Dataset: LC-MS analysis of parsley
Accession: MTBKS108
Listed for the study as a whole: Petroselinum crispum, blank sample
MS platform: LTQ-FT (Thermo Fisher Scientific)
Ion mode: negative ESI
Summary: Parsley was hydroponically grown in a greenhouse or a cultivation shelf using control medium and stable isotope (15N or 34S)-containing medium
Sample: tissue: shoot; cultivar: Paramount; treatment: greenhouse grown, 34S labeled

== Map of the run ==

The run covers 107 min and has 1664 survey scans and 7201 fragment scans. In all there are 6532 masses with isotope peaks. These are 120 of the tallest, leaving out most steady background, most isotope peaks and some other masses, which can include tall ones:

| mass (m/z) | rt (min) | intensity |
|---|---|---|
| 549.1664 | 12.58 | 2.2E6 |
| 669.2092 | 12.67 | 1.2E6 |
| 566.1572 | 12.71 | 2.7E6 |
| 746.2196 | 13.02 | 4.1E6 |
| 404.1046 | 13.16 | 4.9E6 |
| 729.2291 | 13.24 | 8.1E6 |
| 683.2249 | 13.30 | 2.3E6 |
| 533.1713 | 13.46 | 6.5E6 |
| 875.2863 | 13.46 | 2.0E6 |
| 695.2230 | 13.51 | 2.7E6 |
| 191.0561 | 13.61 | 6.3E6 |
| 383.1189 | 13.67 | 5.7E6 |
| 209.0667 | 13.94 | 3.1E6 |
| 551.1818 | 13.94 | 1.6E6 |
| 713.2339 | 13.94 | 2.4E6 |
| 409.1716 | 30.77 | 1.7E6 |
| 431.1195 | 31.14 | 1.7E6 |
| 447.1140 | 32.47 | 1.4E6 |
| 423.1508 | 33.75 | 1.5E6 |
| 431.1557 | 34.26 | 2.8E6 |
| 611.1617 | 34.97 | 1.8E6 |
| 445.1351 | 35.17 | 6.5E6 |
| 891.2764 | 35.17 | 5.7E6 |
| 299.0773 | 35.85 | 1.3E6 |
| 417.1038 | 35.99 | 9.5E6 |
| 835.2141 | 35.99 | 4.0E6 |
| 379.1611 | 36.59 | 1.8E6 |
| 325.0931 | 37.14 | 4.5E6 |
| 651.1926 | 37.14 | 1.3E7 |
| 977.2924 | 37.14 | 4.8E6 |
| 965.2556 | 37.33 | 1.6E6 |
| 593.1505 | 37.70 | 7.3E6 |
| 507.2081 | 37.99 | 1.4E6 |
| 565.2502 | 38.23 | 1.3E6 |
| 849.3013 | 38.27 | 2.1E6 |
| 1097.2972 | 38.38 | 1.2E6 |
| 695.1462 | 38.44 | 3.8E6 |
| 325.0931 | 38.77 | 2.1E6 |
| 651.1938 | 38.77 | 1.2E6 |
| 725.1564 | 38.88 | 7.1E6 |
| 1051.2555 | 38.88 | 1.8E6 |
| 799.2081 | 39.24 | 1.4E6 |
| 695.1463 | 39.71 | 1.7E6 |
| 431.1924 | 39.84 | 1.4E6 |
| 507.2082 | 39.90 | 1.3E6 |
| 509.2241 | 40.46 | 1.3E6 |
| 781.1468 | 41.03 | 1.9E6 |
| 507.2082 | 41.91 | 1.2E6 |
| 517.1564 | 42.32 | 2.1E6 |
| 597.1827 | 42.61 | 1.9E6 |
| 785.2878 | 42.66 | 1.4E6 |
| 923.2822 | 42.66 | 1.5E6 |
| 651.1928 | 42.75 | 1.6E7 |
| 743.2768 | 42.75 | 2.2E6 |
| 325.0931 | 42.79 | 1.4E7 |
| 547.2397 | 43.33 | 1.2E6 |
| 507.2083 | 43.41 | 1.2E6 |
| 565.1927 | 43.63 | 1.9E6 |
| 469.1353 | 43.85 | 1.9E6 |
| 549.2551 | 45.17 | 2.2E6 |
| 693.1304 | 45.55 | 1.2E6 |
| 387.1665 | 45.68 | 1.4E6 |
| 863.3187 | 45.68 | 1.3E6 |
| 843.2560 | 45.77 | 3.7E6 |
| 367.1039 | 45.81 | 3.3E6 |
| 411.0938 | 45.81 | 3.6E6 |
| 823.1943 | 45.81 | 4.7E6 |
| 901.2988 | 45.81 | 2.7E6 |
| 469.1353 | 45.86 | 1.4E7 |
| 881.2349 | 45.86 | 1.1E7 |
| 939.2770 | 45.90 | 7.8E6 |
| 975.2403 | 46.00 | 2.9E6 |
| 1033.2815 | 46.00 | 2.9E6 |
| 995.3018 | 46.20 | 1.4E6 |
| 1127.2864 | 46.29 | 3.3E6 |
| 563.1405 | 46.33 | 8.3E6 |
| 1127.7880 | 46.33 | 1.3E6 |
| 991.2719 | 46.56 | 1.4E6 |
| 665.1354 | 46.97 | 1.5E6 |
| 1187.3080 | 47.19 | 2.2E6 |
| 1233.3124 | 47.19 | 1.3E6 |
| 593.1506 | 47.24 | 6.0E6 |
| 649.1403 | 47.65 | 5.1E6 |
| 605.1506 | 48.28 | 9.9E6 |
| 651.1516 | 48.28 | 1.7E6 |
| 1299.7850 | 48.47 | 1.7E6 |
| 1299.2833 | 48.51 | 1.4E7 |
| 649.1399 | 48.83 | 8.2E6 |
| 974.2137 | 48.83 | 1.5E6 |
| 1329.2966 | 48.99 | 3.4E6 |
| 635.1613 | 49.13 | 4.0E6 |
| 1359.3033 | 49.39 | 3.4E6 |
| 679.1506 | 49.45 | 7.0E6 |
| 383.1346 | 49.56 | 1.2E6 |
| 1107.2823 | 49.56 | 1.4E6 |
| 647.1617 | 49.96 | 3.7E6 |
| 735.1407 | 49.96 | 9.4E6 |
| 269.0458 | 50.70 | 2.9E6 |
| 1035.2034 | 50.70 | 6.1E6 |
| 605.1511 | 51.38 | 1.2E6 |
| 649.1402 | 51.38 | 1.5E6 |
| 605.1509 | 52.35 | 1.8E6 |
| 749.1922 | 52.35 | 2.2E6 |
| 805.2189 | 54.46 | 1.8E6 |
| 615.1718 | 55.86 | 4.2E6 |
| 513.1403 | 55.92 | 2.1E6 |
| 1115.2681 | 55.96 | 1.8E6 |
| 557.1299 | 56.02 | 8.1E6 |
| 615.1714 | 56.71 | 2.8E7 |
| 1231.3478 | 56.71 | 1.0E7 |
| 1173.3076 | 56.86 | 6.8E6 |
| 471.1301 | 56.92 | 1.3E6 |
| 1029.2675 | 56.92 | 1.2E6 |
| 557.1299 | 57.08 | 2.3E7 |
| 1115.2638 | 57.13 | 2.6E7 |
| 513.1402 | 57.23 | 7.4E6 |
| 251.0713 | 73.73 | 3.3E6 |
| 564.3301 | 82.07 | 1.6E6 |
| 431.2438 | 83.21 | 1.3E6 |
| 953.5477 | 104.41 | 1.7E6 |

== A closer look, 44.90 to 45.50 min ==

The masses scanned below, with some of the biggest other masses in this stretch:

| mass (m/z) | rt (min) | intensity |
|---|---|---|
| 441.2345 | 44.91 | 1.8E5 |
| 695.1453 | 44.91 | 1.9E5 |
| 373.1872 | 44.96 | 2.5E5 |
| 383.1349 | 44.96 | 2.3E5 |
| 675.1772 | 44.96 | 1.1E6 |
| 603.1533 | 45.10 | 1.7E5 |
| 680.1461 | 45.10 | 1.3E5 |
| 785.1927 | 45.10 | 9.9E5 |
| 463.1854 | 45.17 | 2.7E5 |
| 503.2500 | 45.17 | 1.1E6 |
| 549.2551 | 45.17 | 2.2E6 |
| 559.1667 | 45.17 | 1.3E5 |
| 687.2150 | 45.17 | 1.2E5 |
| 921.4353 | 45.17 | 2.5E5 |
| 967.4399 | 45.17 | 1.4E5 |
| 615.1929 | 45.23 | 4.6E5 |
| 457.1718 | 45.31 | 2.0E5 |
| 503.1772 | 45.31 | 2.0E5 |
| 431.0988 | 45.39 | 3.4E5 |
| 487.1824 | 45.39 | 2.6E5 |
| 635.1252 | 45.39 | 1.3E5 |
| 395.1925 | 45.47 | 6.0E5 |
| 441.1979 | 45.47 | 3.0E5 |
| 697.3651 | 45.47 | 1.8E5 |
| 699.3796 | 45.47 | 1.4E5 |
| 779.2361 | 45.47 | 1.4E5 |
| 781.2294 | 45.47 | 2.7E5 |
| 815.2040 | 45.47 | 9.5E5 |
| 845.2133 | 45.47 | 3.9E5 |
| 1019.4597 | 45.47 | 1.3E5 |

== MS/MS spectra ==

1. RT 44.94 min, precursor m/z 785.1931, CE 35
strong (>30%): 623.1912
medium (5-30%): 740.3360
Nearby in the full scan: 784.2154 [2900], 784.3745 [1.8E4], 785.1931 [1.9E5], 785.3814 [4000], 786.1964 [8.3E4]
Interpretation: Best ion formula, uncertain: C37H37O19-. This scan alone may not settle the call.

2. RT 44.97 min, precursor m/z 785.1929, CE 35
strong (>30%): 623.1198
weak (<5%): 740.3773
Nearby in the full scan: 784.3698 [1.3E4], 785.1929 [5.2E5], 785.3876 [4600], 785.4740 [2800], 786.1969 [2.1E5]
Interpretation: Best ion formula, uncertain: C37H37O19-. This scan alone may not settle the call.
Peak assignments: 623.1198 C34H23O12-

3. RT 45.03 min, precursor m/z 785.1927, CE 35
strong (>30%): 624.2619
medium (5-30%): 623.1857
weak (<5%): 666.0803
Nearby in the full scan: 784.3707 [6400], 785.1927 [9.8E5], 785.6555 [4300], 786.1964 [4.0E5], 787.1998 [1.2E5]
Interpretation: Best ion formula, uncertain: C37H37O19-. This scan alone may not settle the call. Much of the strong signal is not assigned to this ion.

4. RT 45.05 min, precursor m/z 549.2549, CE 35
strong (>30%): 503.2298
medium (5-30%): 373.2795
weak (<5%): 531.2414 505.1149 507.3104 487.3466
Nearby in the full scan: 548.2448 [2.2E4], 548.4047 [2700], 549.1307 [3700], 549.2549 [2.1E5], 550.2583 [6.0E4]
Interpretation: Best ion formula, uncertain: C25H41O13-. This scan alone may not settle the call. Much of the strong signal is not assigned to this ion.

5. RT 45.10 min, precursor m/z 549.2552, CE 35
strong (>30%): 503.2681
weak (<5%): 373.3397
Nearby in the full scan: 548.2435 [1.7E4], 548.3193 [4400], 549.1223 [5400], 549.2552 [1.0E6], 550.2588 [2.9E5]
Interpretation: Best ion formula, uncertain: C25H41O13-. This scan alone may not settle the call. Much of the strong signal is not assigned to this ion.

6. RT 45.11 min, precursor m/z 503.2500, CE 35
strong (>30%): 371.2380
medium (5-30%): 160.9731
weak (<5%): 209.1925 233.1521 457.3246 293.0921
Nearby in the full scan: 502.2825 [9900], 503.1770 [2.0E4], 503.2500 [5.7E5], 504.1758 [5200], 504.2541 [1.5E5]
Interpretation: Best ion formula, uncertain: C24H39O11-. This ion alone may not settle the call. Much of the strong signal is not assigned to this ion.

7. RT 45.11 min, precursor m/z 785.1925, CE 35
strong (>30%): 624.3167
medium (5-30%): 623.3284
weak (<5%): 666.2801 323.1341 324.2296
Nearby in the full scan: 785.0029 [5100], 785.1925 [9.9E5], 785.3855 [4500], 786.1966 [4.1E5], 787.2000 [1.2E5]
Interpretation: Best ion formula, uncertain: C37H37O19-. Much of the strong signal is not assigned to this ion.

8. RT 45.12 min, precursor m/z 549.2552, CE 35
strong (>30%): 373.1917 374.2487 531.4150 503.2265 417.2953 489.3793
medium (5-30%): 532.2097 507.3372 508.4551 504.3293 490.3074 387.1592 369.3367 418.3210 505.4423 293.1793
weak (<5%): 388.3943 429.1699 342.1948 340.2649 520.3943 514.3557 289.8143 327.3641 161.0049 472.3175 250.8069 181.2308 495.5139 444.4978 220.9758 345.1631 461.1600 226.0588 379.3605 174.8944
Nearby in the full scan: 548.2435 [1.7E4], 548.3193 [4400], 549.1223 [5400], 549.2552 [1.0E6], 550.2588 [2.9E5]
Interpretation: Best ion formula, uncertain: C25H41O13-. This scan alone may not settle the call. Much of the strong signal is not assigned to this ion.

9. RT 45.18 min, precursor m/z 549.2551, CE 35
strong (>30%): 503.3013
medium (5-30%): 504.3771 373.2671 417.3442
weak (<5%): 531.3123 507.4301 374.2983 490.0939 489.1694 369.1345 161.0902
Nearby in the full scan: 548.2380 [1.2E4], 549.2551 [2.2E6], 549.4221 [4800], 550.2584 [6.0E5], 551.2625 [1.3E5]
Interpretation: Best ion formula, uncertain: C25H41O13-. This scan alone may not settle the call. Much of the strong signal is not assigned to this ion.

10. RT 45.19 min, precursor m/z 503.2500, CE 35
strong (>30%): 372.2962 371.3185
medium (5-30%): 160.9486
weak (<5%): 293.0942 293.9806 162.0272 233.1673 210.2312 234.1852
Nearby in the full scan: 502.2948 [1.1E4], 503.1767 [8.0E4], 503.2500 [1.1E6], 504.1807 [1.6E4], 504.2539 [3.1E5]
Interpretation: Best ion formula, uncertain: C24H39O11-. This ion alone may not settle the call. Much of the strong signal is not assigned to this ion.

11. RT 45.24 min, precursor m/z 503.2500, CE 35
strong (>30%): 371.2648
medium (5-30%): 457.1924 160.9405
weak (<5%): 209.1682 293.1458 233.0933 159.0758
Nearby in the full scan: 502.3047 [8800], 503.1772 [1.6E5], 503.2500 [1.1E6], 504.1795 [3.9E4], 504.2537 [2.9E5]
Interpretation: Best ion formula, uncertain: C24H39O11-. This ion alone may not settle the call. Much of the strong signal is not assigned to this ion.

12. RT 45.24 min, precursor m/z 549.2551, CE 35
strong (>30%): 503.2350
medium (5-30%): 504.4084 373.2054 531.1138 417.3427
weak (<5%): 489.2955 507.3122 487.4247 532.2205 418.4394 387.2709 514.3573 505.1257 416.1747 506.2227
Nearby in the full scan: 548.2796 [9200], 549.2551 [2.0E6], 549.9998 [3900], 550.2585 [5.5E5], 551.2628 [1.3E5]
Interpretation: Best ion formula, uncertain: C25H41O13-. This scan alone may not settle the call. Much of the strong signal is not assigned to this ion.

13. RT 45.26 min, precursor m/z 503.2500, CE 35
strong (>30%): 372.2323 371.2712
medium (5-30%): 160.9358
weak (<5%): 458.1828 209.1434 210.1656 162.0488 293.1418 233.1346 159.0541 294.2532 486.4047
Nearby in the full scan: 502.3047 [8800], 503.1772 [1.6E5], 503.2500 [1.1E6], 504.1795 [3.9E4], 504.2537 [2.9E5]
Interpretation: Best ion formula, uncertain: C24H39O11-. This ion alone may not settle the call.
Peak assignments: 372.2323 C23H32O4-•

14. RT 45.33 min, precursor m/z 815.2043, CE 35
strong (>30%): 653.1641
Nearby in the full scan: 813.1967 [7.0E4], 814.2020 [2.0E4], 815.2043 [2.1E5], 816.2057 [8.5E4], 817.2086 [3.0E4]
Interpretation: Best ion formula, uncertain: C38H39O20-. This scan alone may not settle the call.
Peak assignments: 653.1641 C36H29O12-
Candidates for C38H40O20 [M-H]-, with the chance of each: COc1cc(C=CC(=O)OCC2OC(Oc3c(-c4ccc(O)cc4)oc4cc(OC5OC(CO)C(O)C(O)C5O)cc(O)c4c3=O)C(O)C(O)C2O)cc(OC)c1O: 7%; COc1cc(C=CC(=O)OC2C(Oc3c(-c4ccc(OC5OC(CO)C(O)C(O)C5O)cc4)oc4cc(O)cc(O)c4c3=O)OC(CO)C(O)C2O)cc(OC)c1O: 4%; COc1cc(C=CC(=O)OCC2OC(OC3C(Oc4c(-c5ccc(O)c(O)c5C)oc5cc(O)cc(O)c5c4=O)OC(CO)C(O)C3O)C(O)C(O)C2O)ccc1O: 3%; other: 86%

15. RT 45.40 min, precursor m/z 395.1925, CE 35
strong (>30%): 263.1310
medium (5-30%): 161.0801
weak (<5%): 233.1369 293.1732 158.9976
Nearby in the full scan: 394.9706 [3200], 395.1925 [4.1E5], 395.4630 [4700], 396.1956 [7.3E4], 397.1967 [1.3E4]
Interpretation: Best ion formula, uncertain: C17H31O10-. This ion alone may not settle the call.

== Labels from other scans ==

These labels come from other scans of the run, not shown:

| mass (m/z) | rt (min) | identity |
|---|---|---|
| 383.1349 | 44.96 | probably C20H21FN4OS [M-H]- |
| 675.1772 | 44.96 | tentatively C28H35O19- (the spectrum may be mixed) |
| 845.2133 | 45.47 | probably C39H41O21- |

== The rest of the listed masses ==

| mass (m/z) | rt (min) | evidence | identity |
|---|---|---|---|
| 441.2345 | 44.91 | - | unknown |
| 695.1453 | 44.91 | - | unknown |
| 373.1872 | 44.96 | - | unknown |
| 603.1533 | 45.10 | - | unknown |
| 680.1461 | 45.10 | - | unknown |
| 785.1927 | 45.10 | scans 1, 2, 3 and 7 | tentatively C37H37O19- |
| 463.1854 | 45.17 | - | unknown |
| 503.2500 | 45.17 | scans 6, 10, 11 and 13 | tentatively C24H39O11- (the spectrum may be mixed) |
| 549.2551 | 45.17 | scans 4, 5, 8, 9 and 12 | tentatively C25H41O13- (the spectrum may be mixed) |
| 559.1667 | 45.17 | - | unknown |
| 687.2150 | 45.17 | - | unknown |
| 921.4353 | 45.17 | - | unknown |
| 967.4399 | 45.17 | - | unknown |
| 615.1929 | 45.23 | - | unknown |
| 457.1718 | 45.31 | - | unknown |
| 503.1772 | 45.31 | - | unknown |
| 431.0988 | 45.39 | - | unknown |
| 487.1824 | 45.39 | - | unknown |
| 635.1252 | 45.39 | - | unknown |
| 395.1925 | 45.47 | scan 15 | tentatively C17H31O10- |
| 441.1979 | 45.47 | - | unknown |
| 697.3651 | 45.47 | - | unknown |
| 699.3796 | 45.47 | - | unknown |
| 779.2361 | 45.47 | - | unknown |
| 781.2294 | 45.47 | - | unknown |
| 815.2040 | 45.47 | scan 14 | tentatively C38H39O20- |
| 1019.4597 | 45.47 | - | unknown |